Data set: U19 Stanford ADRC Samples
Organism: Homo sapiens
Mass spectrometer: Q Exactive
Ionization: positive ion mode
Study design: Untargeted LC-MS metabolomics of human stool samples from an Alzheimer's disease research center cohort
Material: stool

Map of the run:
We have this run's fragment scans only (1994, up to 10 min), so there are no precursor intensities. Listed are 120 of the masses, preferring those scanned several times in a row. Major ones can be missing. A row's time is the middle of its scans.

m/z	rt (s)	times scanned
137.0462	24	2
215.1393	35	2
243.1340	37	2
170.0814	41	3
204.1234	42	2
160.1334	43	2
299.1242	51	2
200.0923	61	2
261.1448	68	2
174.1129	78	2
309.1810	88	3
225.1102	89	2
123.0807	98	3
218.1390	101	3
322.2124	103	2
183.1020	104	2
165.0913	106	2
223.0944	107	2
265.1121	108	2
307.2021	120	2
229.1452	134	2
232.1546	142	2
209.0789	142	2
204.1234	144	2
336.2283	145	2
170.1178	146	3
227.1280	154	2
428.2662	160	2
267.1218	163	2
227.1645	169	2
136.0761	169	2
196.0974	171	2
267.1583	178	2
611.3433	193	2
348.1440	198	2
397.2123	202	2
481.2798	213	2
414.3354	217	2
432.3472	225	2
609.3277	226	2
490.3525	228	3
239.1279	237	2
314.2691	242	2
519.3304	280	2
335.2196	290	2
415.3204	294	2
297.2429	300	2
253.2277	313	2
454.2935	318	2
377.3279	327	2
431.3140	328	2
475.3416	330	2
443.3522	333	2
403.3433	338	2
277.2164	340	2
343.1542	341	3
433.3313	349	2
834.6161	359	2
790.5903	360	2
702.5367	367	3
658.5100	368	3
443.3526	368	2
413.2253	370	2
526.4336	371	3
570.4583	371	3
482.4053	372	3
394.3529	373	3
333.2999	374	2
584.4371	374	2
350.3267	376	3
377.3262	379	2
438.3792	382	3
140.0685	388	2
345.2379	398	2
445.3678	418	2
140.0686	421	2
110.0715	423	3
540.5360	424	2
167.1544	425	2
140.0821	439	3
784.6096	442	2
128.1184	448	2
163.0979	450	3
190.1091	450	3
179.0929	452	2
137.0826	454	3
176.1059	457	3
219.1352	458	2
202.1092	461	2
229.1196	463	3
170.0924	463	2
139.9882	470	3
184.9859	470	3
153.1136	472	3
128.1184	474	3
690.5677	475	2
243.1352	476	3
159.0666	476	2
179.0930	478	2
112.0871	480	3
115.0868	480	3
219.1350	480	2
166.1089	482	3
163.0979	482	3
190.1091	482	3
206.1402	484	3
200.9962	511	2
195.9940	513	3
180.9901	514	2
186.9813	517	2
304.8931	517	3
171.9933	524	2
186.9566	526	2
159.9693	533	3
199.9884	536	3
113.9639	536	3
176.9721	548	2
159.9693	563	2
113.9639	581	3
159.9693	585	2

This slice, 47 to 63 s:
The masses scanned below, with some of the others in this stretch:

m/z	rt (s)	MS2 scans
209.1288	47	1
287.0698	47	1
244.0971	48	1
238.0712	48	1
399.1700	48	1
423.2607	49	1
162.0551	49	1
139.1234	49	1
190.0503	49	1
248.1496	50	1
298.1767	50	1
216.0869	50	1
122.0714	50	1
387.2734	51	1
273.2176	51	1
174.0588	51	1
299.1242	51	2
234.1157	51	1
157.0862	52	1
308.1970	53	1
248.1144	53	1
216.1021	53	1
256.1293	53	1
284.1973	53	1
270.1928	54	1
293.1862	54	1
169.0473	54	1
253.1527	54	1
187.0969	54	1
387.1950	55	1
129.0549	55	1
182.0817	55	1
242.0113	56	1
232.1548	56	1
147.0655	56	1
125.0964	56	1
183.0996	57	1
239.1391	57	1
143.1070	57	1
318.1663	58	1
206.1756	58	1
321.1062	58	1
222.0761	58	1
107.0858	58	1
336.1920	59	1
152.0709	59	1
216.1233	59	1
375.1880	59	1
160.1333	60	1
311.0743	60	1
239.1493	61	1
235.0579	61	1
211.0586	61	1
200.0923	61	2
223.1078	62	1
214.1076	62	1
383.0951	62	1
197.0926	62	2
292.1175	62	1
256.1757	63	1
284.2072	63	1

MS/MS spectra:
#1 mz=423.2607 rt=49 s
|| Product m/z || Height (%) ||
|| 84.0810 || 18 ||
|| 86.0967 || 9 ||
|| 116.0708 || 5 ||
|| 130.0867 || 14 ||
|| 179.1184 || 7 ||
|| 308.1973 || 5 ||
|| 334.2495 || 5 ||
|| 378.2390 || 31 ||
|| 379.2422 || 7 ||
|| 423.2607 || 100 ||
Tentative composition C21H35N4O5+.

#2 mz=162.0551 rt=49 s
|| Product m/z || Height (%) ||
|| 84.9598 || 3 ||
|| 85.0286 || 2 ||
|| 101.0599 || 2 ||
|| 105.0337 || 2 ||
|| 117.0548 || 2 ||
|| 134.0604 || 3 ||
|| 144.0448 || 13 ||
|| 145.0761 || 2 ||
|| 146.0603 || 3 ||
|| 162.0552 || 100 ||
C9H8NO2+; most likely C9H7NO2 as [M+H]+. No structure assigned.
Candidates for C9H7NO2 [M+H]+, with the chance of each: 0.05 2-iminochromen-6-ol, N=c1ccc2cc(O)ccc2o1 | 0.04 Quinoline-4,8-diol, Oc1ccnc2c(O)cccc12 | 0.04 1,6-dihydroquinoline-4,7-dione, O=C1C=c2[nH]ccc(=O)c2=CC1 | 0.87 none of these

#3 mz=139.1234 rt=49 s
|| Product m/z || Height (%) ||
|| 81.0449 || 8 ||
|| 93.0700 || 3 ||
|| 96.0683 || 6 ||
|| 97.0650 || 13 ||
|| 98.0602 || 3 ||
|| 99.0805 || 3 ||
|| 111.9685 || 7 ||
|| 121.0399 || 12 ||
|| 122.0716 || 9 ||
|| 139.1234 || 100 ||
Tentative composition C8H15N2+. This spectrum alone may not be enough to confirm it.

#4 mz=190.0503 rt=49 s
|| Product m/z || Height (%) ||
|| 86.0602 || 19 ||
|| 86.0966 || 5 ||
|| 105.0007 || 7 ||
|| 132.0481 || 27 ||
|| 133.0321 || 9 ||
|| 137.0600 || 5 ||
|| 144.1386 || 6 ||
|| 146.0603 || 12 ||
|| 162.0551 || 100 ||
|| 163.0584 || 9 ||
Tentatively Kynurenic acid, O=C(O)c1cc(=O)c2ccccc2[nH]1 (C10H7NO3, [M+H]+). Likely class: Quinolines and derivatives.
Candidates for C10H7NO3 [M+H]+, with the chance of each: 0.55 Kynurenic acid, O=C(O)c1cc(=O)c2ccccc2[nH]1 | 0.05 8-hydroxy-2-quinolinecarboxylic acid, O=C(O)c1ccc2cccc(O)c2n1 | 0.40 none of these

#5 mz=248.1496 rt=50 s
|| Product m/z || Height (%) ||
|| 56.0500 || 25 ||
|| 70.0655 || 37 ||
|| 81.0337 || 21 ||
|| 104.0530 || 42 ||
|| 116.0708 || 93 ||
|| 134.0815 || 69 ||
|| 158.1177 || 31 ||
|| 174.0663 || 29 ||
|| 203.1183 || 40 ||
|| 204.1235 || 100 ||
Assigned product ions: 204.1235 C9H18NO4+, 116.0708 C5H10NO2+. Tentative composition C11H22NO5+.

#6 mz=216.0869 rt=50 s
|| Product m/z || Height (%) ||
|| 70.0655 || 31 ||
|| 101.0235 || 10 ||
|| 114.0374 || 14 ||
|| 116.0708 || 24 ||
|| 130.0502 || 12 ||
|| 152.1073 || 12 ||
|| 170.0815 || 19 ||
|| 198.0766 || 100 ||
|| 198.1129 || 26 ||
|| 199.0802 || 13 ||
[M+H]+ of C9H13NO5, probably Succinyl-L-proline, O=C(O)CCC(=O)N1CCCC1C(=O)O. Likely class: Carboxylic acids and derivatives.
Candidates for C9H13NO5 [M+H]+, with the chance of each: 0.81 Succinyl-L-proline, O=C(O)CCC(=O)N1CCCC1C(=O)O | 0.19 none of these

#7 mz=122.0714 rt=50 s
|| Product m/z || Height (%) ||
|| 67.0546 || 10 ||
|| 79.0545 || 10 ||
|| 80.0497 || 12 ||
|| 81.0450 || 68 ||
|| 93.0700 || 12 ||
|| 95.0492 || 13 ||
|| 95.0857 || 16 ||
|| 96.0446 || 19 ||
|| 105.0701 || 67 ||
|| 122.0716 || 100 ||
The ion is C6H8N3+.

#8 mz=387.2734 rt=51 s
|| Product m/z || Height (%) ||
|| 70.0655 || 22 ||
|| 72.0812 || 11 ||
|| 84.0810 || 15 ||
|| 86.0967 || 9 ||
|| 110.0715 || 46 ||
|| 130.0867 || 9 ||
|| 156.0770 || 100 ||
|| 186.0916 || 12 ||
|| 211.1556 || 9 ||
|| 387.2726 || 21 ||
C17H35N6O4+; most likely C17H34N6O4 as [M+H]+. No structure assigned.

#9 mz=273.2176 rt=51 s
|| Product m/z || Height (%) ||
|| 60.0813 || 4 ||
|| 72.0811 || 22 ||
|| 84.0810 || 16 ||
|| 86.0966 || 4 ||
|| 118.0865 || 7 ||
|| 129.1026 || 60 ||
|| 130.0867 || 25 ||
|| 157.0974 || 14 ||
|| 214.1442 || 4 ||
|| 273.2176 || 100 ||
The ion is C14H29N2O3+. Likely class: Carboxylic acids and derivatives.

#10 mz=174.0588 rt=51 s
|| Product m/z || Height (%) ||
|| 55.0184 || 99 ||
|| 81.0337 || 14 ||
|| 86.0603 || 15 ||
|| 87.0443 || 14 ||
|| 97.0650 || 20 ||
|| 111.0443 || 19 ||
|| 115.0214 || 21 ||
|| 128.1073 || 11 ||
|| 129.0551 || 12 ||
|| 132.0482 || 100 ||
Tentative composition C7H12NO2S+.
Candidates, with the chance of each: 0.28 3-(2-acetamidoethylsulfanyl)propanoic acid, CC(=O)NCCSCCC(=O)O as [M+H-H2O]+ | 0.10 S-(2-acetamidoethyl) prop-2-enethioate, C=CC(=O)SCCNC(C)=O as [M+H]+ | 0.03 CC(=O)NCCSC(=O)C(C)O as [M+H-H2O]+ (in silico) | 0.59 none of these

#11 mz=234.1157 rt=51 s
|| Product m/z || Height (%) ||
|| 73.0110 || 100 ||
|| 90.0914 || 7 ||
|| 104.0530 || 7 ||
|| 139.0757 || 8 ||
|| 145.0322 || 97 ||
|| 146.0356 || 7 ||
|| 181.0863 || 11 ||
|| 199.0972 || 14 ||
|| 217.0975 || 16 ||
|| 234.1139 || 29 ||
The ion is C10H20NO3S+. Likely class: Carboxylic acids and derivatives.

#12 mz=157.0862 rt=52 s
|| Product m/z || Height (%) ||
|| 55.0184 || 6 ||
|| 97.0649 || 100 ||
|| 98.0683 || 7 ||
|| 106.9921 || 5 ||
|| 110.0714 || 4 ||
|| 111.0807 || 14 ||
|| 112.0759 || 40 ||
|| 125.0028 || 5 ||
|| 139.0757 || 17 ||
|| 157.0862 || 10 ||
Assigned product ions: 139.0757 C8H11O2+, 111.0807 C7H11O+, 97.0649 C6H9O+. C8H13O3+; most likely C8H12O3 as [M+H]+. No structure assigned.
Candidates for C8H12O3 [M+H]+, with the chance of each: 0.14 6-(2-oxopropyl)oxan-2-one, CC(=O)CC1CCCC(=O)O1 | 0.08 5-butanoyloxolan-2-one, CCCC(=O)C1CCC(=O)O1 | 0.04 3-(3-oxobutyl)oxolan-2-one, CC(=O)CCC1CCOC1=O | 0.74 none of these

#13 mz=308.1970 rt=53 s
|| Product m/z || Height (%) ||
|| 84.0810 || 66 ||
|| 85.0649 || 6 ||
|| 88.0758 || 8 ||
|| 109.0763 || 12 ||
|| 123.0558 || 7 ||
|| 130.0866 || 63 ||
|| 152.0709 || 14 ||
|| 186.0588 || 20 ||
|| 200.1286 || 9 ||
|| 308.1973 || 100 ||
Tentative composition C16H26N3O3+. Likely class: Carboxylic acids and derivatives.

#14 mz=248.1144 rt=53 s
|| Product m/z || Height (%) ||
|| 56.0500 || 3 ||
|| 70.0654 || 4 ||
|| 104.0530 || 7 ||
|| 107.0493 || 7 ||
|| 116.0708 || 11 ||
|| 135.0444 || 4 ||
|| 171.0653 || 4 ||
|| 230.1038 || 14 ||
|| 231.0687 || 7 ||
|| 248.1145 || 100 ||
Tentative composition C11H14N5O2+.

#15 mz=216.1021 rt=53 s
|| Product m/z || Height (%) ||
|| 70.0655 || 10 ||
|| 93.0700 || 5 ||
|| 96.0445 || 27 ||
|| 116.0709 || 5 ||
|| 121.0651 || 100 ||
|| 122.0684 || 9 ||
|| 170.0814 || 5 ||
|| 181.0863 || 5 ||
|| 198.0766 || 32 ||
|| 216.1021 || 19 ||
C13H14NO2+; most likely C13H13NO2 as [M+H]+. No structure assigned.
Candidates for C13H14NO2 [M]+, with the chance of each: 0.19 Oc1ccc(CC[n+]2cccc(O)c2)cc1 (in silico) | 0.81 none of these

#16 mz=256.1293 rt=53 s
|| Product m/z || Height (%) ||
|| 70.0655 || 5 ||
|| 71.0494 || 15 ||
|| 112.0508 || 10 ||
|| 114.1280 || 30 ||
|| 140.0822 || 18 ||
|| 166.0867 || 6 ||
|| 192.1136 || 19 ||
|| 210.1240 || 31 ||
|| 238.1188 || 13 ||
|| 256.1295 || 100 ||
Fragment formulas: 210.1240 C10H16N3O2+, 192.1136 C10H14N3O+, 140.0822 C6H10N3O+, 114.1280 C7H16N+. C11H18N3O4+; most likely C11H17N3O4 as [M+H]+. No structure assigned.

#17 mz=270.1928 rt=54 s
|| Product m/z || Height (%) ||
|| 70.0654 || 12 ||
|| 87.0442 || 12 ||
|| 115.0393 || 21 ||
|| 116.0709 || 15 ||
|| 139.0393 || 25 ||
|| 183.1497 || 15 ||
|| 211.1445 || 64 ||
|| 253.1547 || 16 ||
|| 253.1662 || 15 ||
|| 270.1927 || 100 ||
C12H24N5O2+; most likely C12H23N5O2 as [M+H]+. No structure assigned. Likely class: Carboxylic acids and derivatives.
Candidates for C12H23N5O2 [M+H]+, with the chance of each: 0.32 cyclo(L-Leu-Arg), CC(C)CC1NC(=O)C(CCCNC(=N)N)NC1=O | 0.05 CCC(C)C1NC(=O)C(CCCNC(=N)N)NC1=O (in silico) | 0.63 none of these

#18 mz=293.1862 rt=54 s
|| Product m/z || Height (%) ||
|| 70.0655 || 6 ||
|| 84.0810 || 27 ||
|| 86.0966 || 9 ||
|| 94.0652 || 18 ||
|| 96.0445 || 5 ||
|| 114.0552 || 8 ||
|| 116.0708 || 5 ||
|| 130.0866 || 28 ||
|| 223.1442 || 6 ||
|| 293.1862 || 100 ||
The ion is C16H25N2O3+. Likely class: Carboxylic acids and derivatives.

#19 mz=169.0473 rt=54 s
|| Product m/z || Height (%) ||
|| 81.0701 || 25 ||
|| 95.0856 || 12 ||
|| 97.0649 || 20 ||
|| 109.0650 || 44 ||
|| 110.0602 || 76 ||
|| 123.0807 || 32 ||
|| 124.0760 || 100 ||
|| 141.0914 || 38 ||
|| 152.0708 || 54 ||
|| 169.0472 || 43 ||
C6H10NaO4+; most likely C6H10O4 as [M+Na]+. No structure assigned. Some main peaks are unassigned, so the spectrum may be mixed.

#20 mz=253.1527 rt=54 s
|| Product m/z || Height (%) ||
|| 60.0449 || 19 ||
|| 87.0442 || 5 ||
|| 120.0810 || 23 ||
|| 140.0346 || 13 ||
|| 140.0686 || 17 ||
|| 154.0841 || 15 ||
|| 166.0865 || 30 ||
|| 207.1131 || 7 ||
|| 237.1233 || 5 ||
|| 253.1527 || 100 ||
C11H22N2NaO3+; most likely C11H22N2O3 as [M+Na]+. No structure assigned. Likely class: Carboxylic acids and derivatives.
Candidates for C11H22N2O3 [M+Na]+, with the chance of each: 0.05 ValylIsoleucine, CCC(C)C(NC(=O)C(N)C(C)C)C(=O)O | 0.04 Valylleucine, CC(C)CC(NC(=O)C(N)C(C)C)C(=O)O | 0.03 H-Ile-Val-OH, CCC(C)C(N)C(=O)NC(C(=O)O)C(C)C | 0.03 Leucylvaline, CC(C)CC(N)C(=O)NC(C(=O)O)C(C)C | 0.85 none of these

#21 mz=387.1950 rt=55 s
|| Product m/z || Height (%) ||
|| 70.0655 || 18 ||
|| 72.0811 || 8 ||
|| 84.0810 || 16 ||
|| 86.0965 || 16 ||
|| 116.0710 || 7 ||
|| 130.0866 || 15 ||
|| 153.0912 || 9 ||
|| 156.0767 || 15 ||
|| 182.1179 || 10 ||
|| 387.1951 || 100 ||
By mass alone: 156.0767 C6H10N3O2+, 130.0866 C6H12NO2+, 86.0965 C5H12N+, 84.0810 C5H10N+, 70.0655 C4H8N+. Commonly read as 86.0965 (leucine or isoleucine immonium), 84.0810 (lysine or pipecolate immonium), 70.0655 (proline immonium), though other structures fit.

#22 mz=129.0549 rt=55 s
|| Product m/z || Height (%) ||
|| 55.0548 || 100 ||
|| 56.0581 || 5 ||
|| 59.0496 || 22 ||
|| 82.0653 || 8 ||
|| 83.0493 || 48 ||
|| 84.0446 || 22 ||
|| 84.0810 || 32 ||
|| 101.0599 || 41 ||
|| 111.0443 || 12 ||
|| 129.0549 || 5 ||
Precursor loses H2O to 111.0443, CO to 101.0599, CH2O2 to 83.0493, C2H2O3 to 55.0548. By mass alone: 101.0599 C5H9O2+, 84.0446 C4H6NO+, 83.0493 C5H7O+, 59.0496 C3H7O+, 55.0548 C4H7+. Commonly read as 84.0446 (glutamate or glutamine fragment), though other structures fit.

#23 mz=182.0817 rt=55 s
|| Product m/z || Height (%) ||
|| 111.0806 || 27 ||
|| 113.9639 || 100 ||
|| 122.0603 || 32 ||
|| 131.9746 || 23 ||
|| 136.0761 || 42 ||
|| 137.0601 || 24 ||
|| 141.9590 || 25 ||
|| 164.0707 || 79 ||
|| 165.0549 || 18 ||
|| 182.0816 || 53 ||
C9H12NO3+; most likely C9H11NO3 as [M+H]+. No structure assigned.

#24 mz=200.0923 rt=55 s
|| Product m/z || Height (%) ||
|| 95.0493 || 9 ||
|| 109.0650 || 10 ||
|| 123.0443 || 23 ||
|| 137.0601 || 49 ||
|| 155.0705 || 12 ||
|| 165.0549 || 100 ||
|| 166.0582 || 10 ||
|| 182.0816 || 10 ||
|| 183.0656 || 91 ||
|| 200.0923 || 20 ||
Peaks explained: 183.0656 C9H11O4+, 165.0549 C9H9O3+. The ion is C9H14NO4+.

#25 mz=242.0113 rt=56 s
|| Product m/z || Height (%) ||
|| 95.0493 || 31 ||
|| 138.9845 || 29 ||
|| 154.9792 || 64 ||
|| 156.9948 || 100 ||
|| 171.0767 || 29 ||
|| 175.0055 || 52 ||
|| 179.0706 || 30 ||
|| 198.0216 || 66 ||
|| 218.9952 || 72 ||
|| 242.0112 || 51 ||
Probably not a sample metabolite as such: iron adduct ion, FeC8H12NO4+.

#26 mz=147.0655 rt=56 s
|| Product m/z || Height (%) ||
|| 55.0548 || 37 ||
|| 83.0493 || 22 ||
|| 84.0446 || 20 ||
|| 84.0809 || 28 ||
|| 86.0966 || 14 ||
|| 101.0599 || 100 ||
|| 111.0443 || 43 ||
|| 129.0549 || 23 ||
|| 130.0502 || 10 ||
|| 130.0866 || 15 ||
Comes out with scan 19, and together they fit one molecule, C6H10O4, as [M+Na]+ there and [M+H]+ here. Without that clue: Precursor loses H2O to 129.0549, 2 H2O to 111.0443, CH2O2 to 101.0599, CH2O2 + H2O to 83.0493. By mass alone: 129.0549 C6H9O3+, 101.0599 C5H9O2+, 84.0809 C5H10N+, 83.0493 C5H7O+, 55.0548 C4H7+. Commonly read as 84.0809 (lysine or pipecolate immonium), though other structures fit.

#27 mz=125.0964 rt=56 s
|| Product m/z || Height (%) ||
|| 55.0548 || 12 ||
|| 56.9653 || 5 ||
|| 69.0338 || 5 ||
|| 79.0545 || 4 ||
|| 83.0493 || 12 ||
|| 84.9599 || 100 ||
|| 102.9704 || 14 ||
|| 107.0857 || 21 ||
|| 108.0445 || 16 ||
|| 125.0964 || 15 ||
Fragments: 107.0857 C8H11+, 83.0493 C5H7O+, 79.0545 C6H7+, 69.0338 C4H5O+, 55.0548 C4H7+. C8H13O+; most likely C8H12O as [M+H]+. No structure assigned. Some main peaks are unassigned, so the spectrum may be mixed.

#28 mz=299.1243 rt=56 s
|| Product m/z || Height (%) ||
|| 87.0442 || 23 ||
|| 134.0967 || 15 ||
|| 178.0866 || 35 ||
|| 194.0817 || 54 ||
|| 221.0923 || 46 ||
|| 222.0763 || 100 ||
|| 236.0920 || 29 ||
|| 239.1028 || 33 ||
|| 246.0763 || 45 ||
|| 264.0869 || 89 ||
Tentative composition C13H19N2O6+.
Candidates for C13H15NO6 [M+NH4]+, with the chance of each: 0.16 O=C(O)CCc1cc(O)c2n(c1=O)C(C(=O)O)CCC2 | 0.84 none of these

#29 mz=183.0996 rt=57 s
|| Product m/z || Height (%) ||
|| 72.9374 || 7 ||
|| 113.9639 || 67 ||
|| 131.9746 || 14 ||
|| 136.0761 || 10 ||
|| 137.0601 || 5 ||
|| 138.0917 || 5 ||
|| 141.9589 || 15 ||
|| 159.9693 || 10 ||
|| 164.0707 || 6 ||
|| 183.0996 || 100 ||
Reads as inorganic or metal-containing ion.

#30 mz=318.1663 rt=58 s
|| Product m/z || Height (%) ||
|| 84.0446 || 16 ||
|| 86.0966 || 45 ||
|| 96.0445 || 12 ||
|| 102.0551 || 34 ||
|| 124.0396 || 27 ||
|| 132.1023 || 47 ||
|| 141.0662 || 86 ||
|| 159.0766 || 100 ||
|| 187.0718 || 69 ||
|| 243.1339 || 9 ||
[M+H]+ of C13H23N3O6; a weak lead is Gly-Glu-Leu, CC(C)CC(NC(=O)C(CCC(=O)O)NC(=O)CN)C(=O)O or something close to it. Likely class: Carboxylic acids and derivatives.
Candidates for C13H23N3O6 [M+H]+, with the chance of each: 0.33 Gly-Glu-Leu, CC(C)CC(NC(=O)C(CCC(=O)O)NC(=O)CN)C(=O)O | 0.09 Gly-Glu-Ile, CCC(C)C(NC(=O)C(CCC(=O)O)NC(=O)CN)C(=O)O | 0.58 none of these

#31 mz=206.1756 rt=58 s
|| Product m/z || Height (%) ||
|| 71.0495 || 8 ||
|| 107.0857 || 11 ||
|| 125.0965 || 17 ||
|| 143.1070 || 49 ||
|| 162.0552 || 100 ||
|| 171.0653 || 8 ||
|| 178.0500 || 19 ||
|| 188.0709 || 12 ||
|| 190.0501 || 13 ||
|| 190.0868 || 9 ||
C10H24NO3+; most likely C10H20O3 as [M+NH4]+. No structure assigned.

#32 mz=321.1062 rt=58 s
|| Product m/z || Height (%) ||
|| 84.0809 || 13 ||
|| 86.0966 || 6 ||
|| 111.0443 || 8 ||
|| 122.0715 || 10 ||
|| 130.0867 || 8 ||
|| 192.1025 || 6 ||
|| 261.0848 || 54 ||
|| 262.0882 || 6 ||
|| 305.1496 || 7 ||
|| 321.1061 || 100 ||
Tentative composition C13H18N2NaO6+. This ion alone may not settle the call.

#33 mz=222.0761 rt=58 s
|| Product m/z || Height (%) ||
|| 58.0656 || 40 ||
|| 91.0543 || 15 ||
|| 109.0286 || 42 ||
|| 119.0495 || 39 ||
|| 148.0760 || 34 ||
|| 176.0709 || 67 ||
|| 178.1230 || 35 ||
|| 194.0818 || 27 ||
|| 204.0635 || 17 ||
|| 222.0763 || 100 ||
Peaks explained: 176.0709 C10H10NO2+, 109.0286 C6H5O2+. The ion is C11H12NO4+.

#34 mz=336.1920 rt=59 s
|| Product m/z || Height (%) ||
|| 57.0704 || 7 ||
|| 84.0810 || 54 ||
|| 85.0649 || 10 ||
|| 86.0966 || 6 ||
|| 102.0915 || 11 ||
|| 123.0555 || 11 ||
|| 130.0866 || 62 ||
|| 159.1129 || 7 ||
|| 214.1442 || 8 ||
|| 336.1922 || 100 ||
C17H26N3O4+; most likely C17H25N3O4 as [M+H]+. No structure assigned.

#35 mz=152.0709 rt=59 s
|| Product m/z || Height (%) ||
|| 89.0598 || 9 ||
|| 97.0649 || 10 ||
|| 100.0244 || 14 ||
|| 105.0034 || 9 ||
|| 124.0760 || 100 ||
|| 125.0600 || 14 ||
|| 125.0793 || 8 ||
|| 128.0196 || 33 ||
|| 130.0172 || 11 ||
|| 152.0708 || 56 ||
C8H10NO2+; most likely C8H9NO2 as [M+H]+. No structure assigned.

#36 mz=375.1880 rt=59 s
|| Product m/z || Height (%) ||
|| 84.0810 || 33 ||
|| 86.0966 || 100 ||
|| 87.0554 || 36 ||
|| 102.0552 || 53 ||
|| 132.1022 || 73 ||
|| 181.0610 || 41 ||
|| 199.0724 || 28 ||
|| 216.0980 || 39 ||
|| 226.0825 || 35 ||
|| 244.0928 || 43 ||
C15H27N4O7+; most likely C15H26N4O7 as [M+H]+. No structure assigned.
Candidates for C15H26N4O7 [M+H]+, with the chance of each: 0.09 Asn-Glu-Ile, CCC(C)C(NC(=O)C(CCC(=O)O)NC(=O)C(N)CC(N)=O)C(=O)O | 0.06 Asn-Glu-Leu, CC(C)CC(NC(=O)C(CCC(=O)O)NC(=O)C(N)CC(N)=O)C(=O)O | 0.85 none of these

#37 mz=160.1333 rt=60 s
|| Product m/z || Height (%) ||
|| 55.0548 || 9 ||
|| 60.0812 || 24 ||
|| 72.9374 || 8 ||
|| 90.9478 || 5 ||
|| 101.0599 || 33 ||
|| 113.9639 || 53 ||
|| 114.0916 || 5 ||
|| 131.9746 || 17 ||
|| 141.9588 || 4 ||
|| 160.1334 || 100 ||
Fragments: 114.0916 C6H12NO+, 101.0599 C5H9O2+, 60.0812 C3H10N+, 55.0548 C4H7+. Tentative composition C8H18NO2+.

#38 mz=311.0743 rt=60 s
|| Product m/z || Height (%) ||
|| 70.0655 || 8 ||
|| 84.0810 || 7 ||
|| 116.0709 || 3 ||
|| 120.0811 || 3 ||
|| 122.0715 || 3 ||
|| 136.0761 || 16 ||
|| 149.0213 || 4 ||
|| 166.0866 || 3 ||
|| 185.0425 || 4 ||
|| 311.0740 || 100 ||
Precursor loses C6H10O5 to 149.0213. By mass alone: 136.0761 C8H10NO+, 120.0811 C8H10N+, 116.0709 C5H10NO2+, 84.0810 C5H10N+, 70.0655 C4H8N+. Commonly read as 136.0761 (tyrosine immonium), 120.0811 (phenylalanine immonium), 84.0810 (lysine or pipecolate immonium), though other structures fit.

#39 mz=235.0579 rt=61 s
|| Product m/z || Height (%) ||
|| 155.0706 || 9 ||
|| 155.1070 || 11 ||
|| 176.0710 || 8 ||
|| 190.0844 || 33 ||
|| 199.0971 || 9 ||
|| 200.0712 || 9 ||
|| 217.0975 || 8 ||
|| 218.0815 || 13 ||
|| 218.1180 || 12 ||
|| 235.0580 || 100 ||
By mass alone: 155.0706 C8H11O3+.

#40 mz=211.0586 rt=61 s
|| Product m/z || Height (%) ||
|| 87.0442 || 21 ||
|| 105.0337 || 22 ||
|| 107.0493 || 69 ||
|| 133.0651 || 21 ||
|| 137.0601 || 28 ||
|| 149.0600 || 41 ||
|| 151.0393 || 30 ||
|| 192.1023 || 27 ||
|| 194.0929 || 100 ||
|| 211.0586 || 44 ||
By mass alone: 137.0601 C8H9O2+, 107.0493 C7H7O+, 87.0442 C4H7O2+.

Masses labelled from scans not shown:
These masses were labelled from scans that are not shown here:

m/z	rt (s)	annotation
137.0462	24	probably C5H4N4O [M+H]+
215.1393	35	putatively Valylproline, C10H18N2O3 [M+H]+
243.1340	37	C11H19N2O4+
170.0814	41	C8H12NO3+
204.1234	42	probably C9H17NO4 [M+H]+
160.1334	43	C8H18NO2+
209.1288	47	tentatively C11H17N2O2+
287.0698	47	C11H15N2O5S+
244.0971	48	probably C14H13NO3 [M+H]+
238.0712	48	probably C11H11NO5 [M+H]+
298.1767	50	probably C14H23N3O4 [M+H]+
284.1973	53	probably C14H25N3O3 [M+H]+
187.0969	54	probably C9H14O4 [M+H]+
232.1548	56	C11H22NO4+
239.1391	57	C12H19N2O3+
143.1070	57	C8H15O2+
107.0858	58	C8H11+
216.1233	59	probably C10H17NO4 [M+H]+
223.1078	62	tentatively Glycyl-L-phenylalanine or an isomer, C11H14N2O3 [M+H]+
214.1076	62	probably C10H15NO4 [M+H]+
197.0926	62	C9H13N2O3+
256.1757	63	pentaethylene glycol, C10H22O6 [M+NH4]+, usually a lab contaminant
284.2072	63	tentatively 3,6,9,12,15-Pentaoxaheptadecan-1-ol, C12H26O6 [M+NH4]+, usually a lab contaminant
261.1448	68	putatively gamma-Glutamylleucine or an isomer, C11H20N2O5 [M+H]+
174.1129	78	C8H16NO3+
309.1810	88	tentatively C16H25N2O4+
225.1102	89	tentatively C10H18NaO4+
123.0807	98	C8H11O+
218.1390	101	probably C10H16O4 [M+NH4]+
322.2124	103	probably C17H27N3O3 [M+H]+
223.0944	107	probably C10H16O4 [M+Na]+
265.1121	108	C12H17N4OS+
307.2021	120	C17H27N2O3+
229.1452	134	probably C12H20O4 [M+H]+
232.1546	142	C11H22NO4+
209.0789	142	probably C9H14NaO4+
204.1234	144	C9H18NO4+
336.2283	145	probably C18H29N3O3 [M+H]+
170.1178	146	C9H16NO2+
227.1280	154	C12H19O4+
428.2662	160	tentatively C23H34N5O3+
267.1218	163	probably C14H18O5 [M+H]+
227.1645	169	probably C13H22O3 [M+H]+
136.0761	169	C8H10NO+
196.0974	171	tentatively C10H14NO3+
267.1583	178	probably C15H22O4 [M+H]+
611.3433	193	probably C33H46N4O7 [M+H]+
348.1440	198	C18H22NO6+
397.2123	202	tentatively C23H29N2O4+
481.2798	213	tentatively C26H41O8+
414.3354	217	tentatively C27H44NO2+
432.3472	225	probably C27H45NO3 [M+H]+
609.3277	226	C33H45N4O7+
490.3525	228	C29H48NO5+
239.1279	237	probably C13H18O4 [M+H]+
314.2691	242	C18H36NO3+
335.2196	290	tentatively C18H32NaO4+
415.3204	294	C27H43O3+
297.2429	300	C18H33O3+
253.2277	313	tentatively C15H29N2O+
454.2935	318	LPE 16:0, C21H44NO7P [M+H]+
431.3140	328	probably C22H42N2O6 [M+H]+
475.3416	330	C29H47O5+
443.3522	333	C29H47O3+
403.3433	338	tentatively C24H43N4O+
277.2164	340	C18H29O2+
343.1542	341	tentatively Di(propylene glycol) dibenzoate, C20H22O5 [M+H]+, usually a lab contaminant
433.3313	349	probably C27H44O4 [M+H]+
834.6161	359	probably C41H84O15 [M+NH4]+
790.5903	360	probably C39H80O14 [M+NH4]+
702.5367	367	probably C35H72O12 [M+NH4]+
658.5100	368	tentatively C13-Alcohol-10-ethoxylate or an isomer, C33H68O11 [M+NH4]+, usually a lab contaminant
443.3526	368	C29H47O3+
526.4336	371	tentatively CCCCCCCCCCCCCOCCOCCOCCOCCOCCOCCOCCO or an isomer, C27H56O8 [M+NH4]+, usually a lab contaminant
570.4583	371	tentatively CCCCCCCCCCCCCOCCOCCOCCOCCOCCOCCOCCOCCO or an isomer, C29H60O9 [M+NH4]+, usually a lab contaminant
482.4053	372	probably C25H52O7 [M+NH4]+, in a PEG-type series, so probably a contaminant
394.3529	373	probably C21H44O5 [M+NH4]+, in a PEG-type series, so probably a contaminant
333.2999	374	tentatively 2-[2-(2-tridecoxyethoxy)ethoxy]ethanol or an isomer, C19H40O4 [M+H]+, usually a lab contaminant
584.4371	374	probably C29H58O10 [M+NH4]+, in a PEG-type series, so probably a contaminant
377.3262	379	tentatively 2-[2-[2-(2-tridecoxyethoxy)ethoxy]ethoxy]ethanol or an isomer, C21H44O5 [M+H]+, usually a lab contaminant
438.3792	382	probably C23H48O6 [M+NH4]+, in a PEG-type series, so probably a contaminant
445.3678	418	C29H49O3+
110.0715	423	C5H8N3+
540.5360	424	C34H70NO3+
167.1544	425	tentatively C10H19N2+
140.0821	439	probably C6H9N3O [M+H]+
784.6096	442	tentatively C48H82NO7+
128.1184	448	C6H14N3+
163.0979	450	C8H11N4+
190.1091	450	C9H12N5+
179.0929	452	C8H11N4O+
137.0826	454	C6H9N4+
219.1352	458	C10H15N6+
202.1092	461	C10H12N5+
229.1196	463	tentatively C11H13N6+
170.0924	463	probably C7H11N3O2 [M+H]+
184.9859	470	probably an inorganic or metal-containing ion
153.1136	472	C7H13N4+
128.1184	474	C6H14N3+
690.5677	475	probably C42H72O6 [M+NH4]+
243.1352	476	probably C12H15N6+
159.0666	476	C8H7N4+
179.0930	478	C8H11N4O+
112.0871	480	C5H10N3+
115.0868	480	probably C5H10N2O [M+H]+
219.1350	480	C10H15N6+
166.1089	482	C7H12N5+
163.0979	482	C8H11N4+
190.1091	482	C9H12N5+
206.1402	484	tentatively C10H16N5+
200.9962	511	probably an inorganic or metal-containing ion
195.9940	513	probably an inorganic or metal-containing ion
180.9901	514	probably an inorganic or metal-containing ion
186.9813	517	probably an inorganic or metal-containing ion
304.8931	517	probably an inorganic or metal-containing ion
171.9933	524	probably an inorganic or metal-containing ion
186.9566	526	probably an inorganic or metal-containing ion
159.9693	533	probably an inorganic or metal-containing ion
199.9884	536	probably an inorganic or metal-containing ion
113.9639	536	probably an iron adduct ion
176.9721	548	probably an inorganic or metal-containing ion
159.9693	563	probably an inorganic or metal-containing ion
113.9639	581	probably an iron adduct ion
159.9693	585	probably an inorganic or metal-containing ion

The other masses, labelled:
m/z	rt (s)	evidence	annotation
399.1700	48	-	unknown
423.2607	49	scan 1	tentatively C21H35N4O5+
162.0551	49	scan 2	probably C9H7NO2 [M+H]+
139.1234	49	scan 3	tentatively C8H15N2+
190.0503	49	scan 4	tentatively Kynurenic acid, C10H7NO3 [M+H]+
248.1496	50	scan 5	tentatively C11H22NO5+
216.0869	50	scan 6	likely Succinyl-L-proline, C9H13NO5 [M+H]+
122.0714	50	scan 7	probably C6H8N3+
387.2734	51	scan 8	probably C17H34N6O4 [M+H]+
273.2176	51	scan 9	C14H29N2O3+
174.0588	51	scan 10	tentatively C7H12NO2S+
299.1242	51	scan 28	tentatively C13H19N2O6+
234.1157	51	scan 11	C10H20NO3S+
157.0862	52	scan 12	probably C8H12O3 [M+H]+
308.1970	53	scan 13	tentatively C16H26N3O3+
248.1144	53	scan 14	tentatively C11H14N5O2+
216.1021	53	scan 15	probably C13H13NO2 [M+H]+
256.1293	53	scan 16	probably C11H17N3O4 [M+H]+
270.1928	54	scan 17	probably C12H23N5O2 [M+H]+
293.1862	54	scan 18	C16H25N2O3+
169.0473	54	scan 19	probably C6H10O4 [M+Na]+ (the spectrum may be mixed)
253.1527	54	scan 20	probably C11H22N2O3 [M+Na]+
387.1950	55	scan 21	unknown
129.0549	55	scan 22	unknown
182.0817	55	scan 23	probably C9H11NO3 [M+H]+
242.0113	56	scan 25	probably an iron adduct ion
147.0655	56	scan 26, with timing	probably [M+H]+ of the molecule that gives 169.0473 (C6H10O4)
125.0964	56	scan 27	probably C8H12O [M+H]+ (the spectrum may be mixed)
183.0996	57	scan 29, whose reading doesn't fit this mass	unknown
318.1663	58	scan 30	tentatively Gly-Glu-Leu or an isomer, C13H23N3O6 [M+H]+
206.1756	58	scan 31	probably C10H20O3 [M+NH4]+
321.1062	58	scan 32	tentatively C13H18N2NaO6+
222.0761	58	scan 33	C11H12NO4+
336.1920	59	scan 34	probably C17H25N3O4 [M+H]+
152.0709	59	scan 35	probably C8H9NO2 [M+H]+
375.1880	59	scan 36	probably C15H26N4O7 [M+H]+
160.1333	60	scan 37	tentatively C8H18NO2+
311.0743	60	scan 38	unknown
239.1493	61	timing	probably [M+H]+ of the molecule that gives 256.1757 (pentaethylene glycol), usually a lab contaminant
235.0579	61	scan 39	unknown
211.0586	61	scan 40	unknown
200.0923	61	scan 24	C9H14NO4+
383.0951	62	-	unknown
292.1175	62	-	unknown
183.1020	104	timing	probably [M+H-H2O]+ of the molecule that gives 218.1390 (C10H16O4)
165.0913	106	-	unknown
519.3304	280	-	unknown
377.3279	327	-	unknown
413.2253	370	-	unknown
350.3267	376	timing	probably [M+NH4]+ of the molecule that gives 333.2999 (tentatively 2-[2-(2-tridecoxyethoxy)ethoxy]ethanol or an isomer), usually a lab contaminant
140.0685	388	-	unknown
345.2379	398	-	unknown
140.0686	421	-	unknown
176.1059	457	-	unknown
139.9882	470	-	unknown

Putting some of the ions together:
- At 54 s, 2 masses probably come from one molecule, C6H10O4: 169.0473 [M+Na]+ and 147.0655 [M+H]+.
- At 63 s, 2 masses probably come from one molecule, pentaethylene glycol (C10H22O6), usually a lab contaminant: 256.1757 [M+NH4]+ and 239.1493 [M+H]+.
- At 101 s, 2 masses probably come from one molecule, C10H16O4: 218.1390 [M+NH4]+ and 183.1020 [M+H-H2O]+.
- At 374 s, 2 masses probably come from one molecule, tentatively 2-[2-(2-tridecoxyethoxy)ethoxy]ethanol or an isomer (C19H40O4), usually a lab contaminant: 333.2999 [M+H]+ and 350.3267 [M+NH4]+.